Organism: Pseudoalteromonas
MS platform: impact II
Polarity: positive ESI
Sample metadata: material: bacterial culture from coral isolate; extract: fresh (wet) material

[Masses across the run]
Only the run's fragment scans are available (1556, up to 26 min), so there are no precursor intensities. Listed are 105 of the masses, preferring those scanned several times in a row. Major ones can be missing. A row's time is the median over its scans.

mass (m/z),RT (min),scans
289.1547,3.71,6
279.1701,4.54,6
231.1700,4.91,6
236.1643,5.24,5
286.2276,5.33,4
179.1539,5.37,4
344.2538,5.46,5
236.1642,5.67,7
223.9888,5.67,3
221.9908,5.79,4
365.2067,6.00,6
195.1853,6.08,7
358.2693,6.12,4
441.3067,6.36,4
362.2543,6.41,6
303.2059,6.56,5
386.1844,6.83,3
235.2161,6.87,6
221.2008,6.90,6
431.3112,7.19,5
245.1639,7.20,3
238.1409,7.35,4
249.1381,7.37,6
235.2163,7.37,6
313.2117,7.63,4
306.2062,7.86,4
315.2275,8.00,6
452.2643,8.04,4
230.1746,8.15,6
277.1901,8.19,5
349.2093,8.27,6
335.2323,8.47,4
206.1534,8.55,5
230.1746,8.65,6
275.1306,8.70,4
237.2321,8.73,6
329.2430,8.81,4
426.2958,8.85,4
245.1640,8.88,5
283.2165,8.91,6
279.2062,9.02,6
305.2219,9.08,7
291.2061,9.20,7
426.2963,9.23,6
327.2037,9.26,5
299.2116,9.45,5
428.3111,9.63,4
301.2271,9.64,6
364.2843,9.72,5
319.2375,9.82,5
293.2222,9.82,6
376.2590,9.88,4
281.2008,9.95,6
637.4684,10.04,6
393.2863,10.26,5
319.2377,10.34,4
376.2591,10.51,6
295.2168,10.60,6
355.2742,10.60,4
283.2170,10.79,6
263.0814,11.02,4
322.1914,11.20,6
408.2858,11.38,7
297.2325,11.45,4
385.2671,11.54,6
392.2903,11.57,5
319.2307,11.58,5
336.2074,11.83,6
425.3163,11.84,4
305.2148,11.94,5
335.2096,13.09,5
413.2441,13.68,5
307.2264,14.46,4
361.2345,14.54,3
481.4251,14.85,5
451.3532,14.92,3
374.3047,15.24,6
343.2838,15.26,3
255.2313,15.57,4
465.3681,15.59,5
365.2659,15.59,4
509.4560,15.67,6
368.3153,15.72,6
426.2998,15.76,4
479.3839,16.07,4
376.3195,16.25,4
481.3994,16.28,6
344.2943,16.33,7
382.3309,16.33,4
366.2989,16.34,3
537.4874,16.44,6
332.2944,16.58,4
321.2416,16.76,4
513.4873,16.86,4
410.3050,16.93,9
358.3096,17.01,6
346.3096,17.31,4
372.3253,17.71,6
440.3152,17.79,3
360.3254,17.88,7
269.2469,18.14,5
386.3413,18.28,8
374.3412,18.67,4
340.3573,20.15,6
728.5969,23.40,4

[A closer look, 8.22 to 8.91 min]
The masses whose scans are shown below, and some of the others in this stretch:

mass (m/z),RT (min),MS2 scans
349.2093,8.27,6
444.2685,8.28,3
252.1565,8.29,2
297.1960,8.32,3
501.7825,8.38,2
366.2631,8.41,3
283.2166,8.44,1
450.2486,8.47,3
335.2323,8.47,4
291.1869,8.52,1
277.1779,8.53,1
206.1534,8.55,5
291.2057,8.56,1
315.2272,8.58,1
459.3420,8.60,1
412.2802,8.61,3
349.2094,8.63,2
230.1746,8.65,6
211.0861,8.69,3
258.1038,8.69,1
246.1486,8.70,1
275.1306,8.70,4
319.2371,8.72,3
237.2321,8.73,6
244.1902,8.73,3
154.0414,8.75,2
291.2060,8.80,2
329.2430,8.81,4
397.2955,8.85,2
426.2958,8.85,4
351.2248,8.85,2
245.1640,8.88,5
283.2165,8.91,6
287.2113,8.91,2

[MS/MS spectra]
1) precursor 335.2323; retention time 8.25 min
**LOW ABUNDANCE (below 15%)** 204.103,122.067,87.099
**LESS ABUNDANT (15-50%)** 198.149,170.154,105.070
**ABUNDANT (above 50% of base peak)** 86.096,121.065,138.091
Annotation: C19H31N2O3+; most likely C19H30N2O3 as [M+H]+. No structure assigned.
Peak formulas, by exact mass:
- 86.096: C5H12N+
- 105.070: C8H9+
- 121.065: C8H9O+
- 138.091: C8H12NO+ loss of C11H19NO2
- 170.154: C10H20NO+ loss of C9H11NO2
- 198.149: C11H20NO2+ loss of C8H11NO

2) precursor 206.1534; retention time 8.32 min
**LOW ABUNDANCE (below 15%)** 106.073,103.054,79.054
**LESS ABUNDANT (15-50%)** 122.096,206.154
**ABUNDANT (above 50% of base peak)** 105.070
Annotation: C13H20NO+; most likely C13H19NO as [M+H]+. No structure assigned. Likely class: Fatty Acyls.
Candidates for C13H19NO [M+H]+, with the chance of each:
- N-(2-phenylethyl)pentanamide, CCCCC(=O)NCCc1ccccc1 19%
- 3-methyl-n-(2-phenylethyl)butanamide, CC(C)CC(=O)NCCc1ccccc1 19%
- 2-Methylbutyric acid 2-phenylethylamide, CCC(C)C(=O)NCCc1ccccc1 3%
- something else 59%
Peak formulas, by exact mass:
- 79.054: C6H7+ loss of C7H13NO
- 103.054: C8H7+ loss of C5H13NO
- 105.070: C8H9+ loss of C5H11NO
- 122.096: C8H12N+ loss of C5H8O
- 206.154: C13H20NO+ precursor

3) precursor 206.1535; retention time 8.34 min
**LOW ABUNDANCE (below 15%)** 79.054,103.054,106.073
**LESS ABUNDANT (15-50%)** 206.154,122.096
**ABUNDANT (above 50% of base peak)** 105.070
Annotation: C13H20NO+; most likely C13H19NO as [M+H]+. No structure assigned.
Candidates for C13H19NO [M+H]+, with the chance of each:
- 3-methyl-n-(2-phenylethyl)butanamide, CC(C)CC(=O)NCCc1ccccc1 14%
- N-(2-phenylethyl)pentanamide, CCCCC(=O)NCCc1ccccc1 7%
- 2-Methylbutyric acid 2-phenylethylamide, CCC(C)C(=O)NCCc1ccccc1 6%
- something else 73%
Peak formulas, by exact mass:
- 79.054: C6H7+ loss of C7H13NO
- 103.054: C8H7+ loss of C5H13NO
- 105.070: C8H9+ loss of C5H11NO
- 122.096: C8H12N+ loss of C5H8O
- 206.154: C13H20NO+ precursor

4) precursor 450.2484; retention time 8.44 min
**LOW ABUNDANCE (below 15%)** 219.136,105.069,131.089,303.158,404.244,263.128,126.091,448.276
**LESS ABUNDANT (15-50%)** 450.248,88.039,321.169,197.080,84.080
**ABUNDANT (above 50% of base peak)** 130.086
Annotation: Level 4: C24H36NO7+.
Peak formulas, by exact mass:
- 84.080: C5H10N+
- 88.039: C3H6NO2+
- 105.069: C8H9+
- 126.091: C7H12NO+
- 130.086: C6H12NO2+
- 197.080: C10H13O4+
- 263.128: C15H19O4+ loss of C9H17NO3
- 303.158: C18H23O4+ loss of C6H13NO3
- 321.169: C18H25O5+ loss of C6H11NO2
- 404.244: C23H34NO5+ loss of CH2O2
- 450.248: C24H36NO7+ precursor

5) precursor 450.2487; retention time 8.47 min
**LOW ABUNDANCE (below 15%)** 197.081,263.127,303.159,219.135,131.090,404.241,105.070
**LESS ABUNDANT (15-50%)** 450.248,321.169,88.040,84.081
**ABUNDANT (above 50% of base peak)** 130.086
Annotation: Tentative formulas, best first: C24H36NO7+, score 0.90. Under C24H36NO7+: fragments: 404.241 C23H34NO5+, 321.169 C18H25O5+, 303.159 C18H23O4+, 263.127 C15H19O4+, 197.081 C10H13O4+, 130.086 C6H12NO2+, 105.070 C8H9+, 88.040 C3H6NO2+, 84.081 C5H10N+. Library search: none.

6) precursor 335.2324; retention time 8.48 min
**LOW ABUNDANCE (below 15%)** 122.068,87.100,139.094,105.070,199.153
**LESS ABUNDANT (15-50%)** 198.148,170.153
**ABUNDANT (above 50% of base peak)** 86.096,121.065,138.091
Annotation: C19H31N2O3+; most likely C19H30N2O3 as [M+H]+. No structure assigned.
Peak formulas, by exact mass:
- 86.096: C5H12N+
- 105.070: C8H9+
- 121.065: C8H9O+
- 138.091: C8H12NO+ loss of C11H19NO2
- 170.153: C10H20NO+ loss of C9H11NO2
- 198.148: C11H20NO2+ loss of C8H11NO

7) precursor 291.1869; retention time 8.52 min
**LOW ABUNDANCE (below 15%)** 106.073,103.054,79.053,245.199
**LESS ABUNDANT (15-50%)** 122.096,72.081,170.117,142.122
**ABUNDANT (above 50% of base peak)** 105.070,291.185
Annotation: C20H23N2+; most likely C20H22N2 as [M+H]+. No structure assigned.
Peak formulas, by exact mass:
- 72.081: C4H10N+
- 79.053: C6H7+
- 103.054: C8H7+ loss of C12H16N2
- 105.070: C8H9+ loss of C12H14N2
- 122.096: C8H12N+ loss of C12H11N
- 291.185: C20H23N2+ precursor

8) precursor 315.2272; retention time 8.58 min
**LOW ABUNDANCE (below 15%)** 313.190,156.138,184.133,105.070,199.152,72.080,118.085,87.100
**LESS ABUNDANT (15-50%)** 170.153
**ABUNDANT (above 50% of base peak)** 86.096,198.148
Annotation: C16H31N2O4+; most likely C16H30N2O4 as [M+H]+. No structure assigned.
Peak formulas, by exact mass:
- 72.080: C4H10N+
- 86.096: C5H12N+
- 105.070: C8H9+
- 156.138: C9H18NO+ loss of C7H13NO3
- 170.153: C10H20NO+ loss of C6H11NO3
- 184.133: C10H18NO2+ loss of C6H13NO2
- 198.148: C11H20NO2+ loss of C5H11NO2

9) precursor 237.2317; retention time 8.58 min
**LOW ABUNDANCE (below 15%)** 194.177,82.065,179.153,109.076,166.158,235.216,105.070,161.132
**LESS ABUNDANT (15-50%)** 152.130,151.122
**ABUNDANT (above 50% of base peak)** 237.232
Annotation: C15H29N2+; most likely C15H28N2 as [M+H]+. No structure assigned.
Candidates for C15H28N2 [M+H]+, with the chance of each:
- CC(C)Cc1nc(CC(C)C)c(CC(C)C)[nH]1 (in silico) 16%
- something else 84%
Peak formulas, by exact mass:
- 82.065: C5H8N+ loss of C10H21N
- 105.070: C8H9+
- 109.076: C6H9N2+ loss of C9H20
- 151.122: C9H15N2+ loss of C6H14
- 166.158: C11H20N+ loss of C4H9N
- 237.232: C15H29N2+ precursor

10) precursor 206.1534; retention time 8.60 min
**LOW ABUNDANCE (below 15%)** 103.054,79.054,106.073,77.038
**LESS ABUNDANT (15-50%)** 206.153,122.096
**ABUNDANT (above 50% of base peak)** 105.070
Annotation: C13H20NO+; most likely C13H19NO as [M+H]+. No structure assigned. Likely class: Fatty Acyls.
Candidates for C13H19NO [M+H]+, with the chance of each:
- N-(2-phenylethyl)pentanamide, CCCCC(=O)NCCc1ccccc1 19%
- 3-methyl-n-(2-phenylethyl)butanamide, CC(C)CC(=O)NCCc1ccccc1 19%
- 2-Methylbutyric acid 2-phenylethylamide, CCC(C)C(=O)NCCc1ccccc1 3%
- something else 59%
Peak formulas, by exact mass:
- 77.038: C6H5+ loss of C7H15NO
- 79.054: C6H7+ loss of C7H13NO
- 103.054: C8H7+ loss of C5H13NO
- 105.070: C8H9+ loss of C5H11NO
- 122.096: C8H12N+ loss of C5H8O
- 206.153: C13H20NO+ precursor

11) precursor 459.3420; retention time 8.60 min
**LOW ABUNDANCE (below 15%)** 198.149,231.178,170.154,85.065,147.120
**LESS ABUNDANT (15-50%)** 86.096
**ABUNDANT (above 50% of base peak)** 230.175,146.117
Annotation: Composition C24H47N2O6+; not identified further. Likely class: Carboxylic acids and derivatives.
Peak formulas, by exact mass:
- 85.065: C5H9O+
- 86.096: C5H12N+
- 146.117: C7H16NO2+
- 170.154: C10H20NO+
- 198.149: C11H20NO2+
- 230.175: C12H24NO3+

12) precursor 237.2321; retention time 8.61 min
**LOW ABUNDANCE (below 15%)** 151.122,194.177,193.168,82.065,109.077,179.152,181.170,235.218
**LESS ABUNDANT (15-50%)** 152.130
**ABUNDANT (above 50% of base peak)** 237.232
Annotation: C15H29N2+; most likely C15H28N2 as [M+H]+. No structure assigned.
Candidates for C15H28N2 [M+H]+, with the chance of each:
- CC(C)Cc1nc(CC(C)C)c(CC(C)C)[nH]1 (in silico) 16%
- something else 84%
Peak formulas, by exact mass:
- 82.065: C5H8N+ loss of C10H21N
- 109.077: C6H9N2+ loss of C9H20
- 151.122: C9H15N2+ loss of C6H14
- 181.170: C11H21N2+ loss of C4H8
- 237.232: C15H29N2+ precursor

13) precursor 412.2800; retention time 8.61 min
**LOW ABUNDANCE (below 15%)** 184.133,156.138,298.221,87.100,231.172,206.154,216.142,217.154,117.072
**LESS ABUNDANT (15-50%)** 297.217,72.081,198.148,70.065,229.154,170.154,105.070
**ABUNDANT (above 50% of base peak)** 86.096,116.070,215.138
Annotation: C21H38N3O5+; most likely C21H37N3O5 as [M+H]+. No structure assigned. Likely class: Carboxylic acids and derivatives.
Peak formulas, by exact mass:
- 70.065: C4H8N+
- 72.081: C4H10N+
- 86.096: C5H12N+
- 105.070: C8H9+
- 116.070: C5H10NO2+
- 156.138: C9H18NO+
- 170.154: C10H20NO+
- 184.133: C10H18NO2+
- 198.148: C11H20NO2+
- 206.154: C13H20NO+
- 215.138: C10H19N2O3+ loss of C11H19NO2
- 217.154: C10H21N2O3+ loss of C11H17NO2
- 229.154: C11H21N2O3+ loss of C10H17NO2
- 297.217: C16H29N2O3+ loss of C5H9NO2

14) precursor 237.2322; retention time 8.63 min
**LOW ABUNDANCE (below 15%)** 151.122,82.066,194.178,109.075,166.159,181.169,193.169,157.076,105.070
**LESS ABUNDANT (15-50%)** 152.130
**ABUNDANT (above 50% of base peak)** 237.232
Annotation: C15H29N2+; most likely C15H28N2 as [M+H]+. No structure assigned.
Candidates for C15H28N2 [M+H]+, with the chance of each:
- CC(C)Cc1nc(CC(C)C)c(CC(C)C)[nH]1 (in silico) 16%
- something else 84%
Peak formulas, by exact mass:
- 82.066: C5H8N+ loss of C10H21N
- 105.070: C8H9+
- 109.075: C6H9N2+ loss of C9H20
- 151.122: C9H15N2+ loss of C6H14
- 166.159: C11H20N+ loss of C4H9N
- 193.169: C12H21N2+ loss of C3H8
- 237.232: C15H29N2+ precursor

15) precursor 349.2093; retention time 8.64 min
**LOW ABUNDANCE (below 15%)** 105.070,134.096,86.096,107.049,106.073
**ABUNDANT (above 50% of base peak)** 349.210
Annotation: C17H30N2NaO4+; most likely C17H30N2O4 as [M+Na]+. No structure assigned. Likely class: Carboxylic acids and derivatives. Another ion of the same compound would help confirm this.
Peak formulas, by exact mass:
- 86.096: C5H12N+
- 105.070: C8H9+
- 107.049: C7H7O+
- 134.096: C9H12N+
- 349.210: C17H30N2NaO4+ precursor

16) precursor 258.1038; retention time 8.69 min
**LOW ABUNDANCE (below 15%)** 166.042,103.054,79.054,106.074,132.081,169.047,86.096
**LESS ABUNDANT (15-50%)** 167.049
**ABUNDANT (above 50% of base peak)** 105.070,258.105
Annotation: Tentative composition C16H17ClN+.
Peak formulas, by exact mass:
- 79.054: C6H7+ loss of C10H10ClN
- 86.096: C5H12N+ loss of C11H5Cl
- 103.054: C8H7+ loss of C8H10ClN
- 105.070: C8H9+ loss of C8H8ClN
- 132.081: C9H10N+ loss of C7H7Cl
- 166.042: C9H9ClN+ loss of C7H8
- 167.049: C9H10ClN+•
- 258.105: C16H17ClN+ precursor

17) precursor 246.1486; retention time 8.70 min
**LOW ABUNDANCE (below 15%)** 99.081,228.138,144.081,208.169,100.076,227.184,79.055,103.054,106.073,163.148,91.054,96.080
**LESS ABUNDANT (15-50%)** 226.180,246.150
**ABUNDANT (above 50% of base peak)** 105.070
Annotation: C15H20NO2+; most likely C15H19NO2 as [M+H]+. No structure assigned.
Peak formulas, by exact mass:
- 79.055: C6H7+ loss of C9H13NO2
- 91.054: C7H7+ loss of C8H13NO2
- 96.080: C6H10N+ loss of C9H10O2
- 99.081: C6H11O+ loss of C9H9NO
- 100.076: C5H10NO+ loss of C10H10O
- 103.054: C8H7+ loss of C7H13NO2
- 105.070: C8H9+ loss of C7H11NO2
- 144.081: C10H10N+ loss of C5H10O2
- 163.148: C12H19+ loss of C3HNO2
- 228.138: C15H18NO+ loss of H2O
- 246.150: C15H20NO2+ precursor

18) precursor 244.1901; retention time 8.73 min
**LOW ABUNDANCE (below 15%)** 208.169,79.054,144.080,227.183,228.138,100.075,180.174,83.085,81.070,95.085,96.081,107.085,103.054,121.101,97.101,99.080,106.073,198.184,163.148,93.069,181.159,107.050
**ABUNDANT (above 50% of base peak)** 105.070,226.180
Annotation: C13H26NO3+; most likely C13H25NO3 as [M+H]+. No structure assigned.
Peak formulas, by exact mass:
- 79.054: C6H7+
- 81.070: C6H9+ loss of C7H17NO3
- 83.085: C6H11+ loss of C7H15NO3
- 93.069: C7H9+
- 95.085: C7H11+ loss of C6H15NO3
- 96.081: C6H10N+ loss of C7H16O3
- 97.101: C7H13+ loss of C6H13NO3
- 99.080: C6H11O+ loss of C7H15NO2
- 100.075: C5H10NO+ loss of C8H16O2
- 103.054: C8H7+
- 105.070: C8H9+
- 107.050: C7H7O+
- 107.085: C8H11+
- 121.101: C9H13+
- 163.148: C12H19+
- 180.174: C12H22N+ loss of CH2O2 + H2O
- 181.159: C12H21O+ loss of CH5NO2
- 198.184: C12H24NO+ loss of CH2O2
- 208.169: C13H22NO+ loss of 2 H2O
- 226.180: C13H24NO2+ loss of H2O

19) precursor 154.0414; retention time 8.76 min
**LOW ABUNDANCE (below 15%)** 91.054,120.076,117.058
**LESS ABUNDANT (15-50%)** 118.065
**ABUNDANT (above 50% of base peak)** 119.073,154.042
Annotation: Composition C8H9ClN+; not identified further.
Candidates for C8H8ClN [M+H]+, with the chance of each:
- 5-chloro-2,3-dihydro-1H-indole, Clc1ccc2c(c1)CCN2 12%
- 4-chloro-2,3-dihydro-1H-indole, Clc1cccc2c1CCN2 8%
- 7-chloro-2,3-dihydro-1H-indole, Clc1cccc2c1NCC2 7%
- 6-chloro-2,3-dihydro-1H-indole, Clc1ccc2c(c1)NCC2 3%
- something else 70%
Peak formulas, by exact mass:
- 91.054: C7H7+ loss of CH2ClN
- 118.065: C8H8N+ loss of HCl
- 119.073: C8H9N+•
- 154.042: C8H9ClN+ precursor

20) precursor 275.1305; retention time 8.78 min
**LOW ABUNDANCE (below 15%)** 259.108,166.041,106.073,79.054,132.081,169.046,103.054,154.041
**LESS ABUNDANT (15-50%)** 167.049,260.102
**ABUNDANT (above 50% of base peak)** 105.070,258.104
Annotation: C16H20ClN2+; most likely C16H19ClN2 as [M+H]+. No structure assigned. Likely class: Benzene and substituted derivatives.
Peak formulas, by exact mass:
- 79.054: C6H7+ loss of C10H13ClN2
- 103.054: C8H7+ loss of C8H13ClN2
- 105.070: C8H9+ loss of C8H11ClN2
- 132.081: C9H10N+ loss of C7H10ClN
- 154.041: C8H9ClN+ loss of C8H11N
- 166.041: C9H9ClN+ loss of C7H11N
- 167.049: C9H10ClN+•
- 258.104: C16H17ClN+ loss of NH3

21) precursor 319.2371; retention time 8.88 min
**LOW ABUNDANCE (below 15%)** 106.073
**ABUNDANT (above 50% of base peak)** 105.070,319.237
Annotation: C19H31N2O2+; most likely C19H30N2O2 as [M+H]+. No structure assigned.
Peak formulas, by exact mass:
- 105.070: C8H9+
- 319.237: C19H31N2O2+ precursor

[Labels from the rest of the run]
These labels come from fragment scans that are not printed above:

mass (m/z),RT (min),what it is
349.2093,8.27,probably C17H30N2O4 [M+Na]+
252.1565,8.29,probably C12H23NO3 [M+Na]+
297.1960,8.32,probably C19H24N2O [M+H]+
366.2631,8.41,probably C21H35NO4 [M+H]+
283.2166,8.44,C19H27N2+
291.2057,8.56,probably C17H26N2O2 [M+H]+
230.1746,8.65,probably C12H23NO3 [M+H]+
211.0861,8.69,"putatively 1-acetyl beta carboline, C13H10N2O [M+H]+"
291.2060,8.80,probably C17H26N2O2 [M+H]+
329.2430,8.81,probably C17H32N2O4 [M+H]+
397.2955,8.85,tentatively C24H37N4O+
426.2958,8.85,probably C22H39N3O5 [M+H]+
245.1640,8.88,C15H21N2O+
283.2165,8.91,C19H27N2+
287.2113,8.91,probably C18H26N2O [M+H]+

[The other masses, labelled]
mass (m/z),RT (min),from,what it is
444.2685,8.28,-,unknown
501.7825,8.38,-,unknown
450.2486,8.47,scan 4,C24H36NO7+
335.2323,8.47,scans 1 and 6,probably C19H30N2O3 [M+H]+
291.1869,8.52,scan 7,probably C20H22N2 [M+H]+
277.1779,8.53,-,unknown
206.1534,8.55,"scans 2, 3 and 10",probably C13H19NO [M+H]+
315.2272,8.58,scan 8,probably C16H30N2O4 [M+H]+
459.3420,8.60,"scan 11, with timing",probably [2M+H]+ of the molecule that gives 230.1746 (C12H23NO3)
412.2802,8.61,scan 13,probably C21H37N3O5 [M+H]+
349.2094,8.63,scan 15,probably C17H30N2O4 [M+Na]+
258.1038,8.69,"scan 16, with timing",probably [M+H-NH3]+ of the molecule that gives 275.1306 (C16H19ClN2)
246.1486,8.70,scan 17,probably C15H19NO2 [M+H]+
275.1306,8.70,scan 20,probably C16H19ClN2 [M+H]+
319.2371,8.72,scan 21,probably C19H30N2O2 [M+H]+
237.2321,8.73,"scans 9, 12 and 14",probably C15H28N2 [M+H]+
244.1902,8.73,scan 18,probably C13H25NO3 [M+H]+
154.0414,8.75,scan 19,C8H9ClN+
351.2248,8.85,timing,probably [M+Na]+ of the molecule that gives 329.2430 (C17H32N2O4)

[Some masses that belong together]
- At 8.65 min, 2 masses probably come from one molecule, C12H23NO3: 230.1746 [M+H]+ and 459.3420 [2M+H]+.
- At 8.70 min, 2 masses probably come from one molecule, C16H19ClN2: 275.1306 [M+H]+ and 258.1038 [M+H-NH3]+.
- At 8.81 min, 2 masses probably come from one molecule, C17H32N2O4: 329.2430 [M+H]+ and 351.2248 [M+Na]+.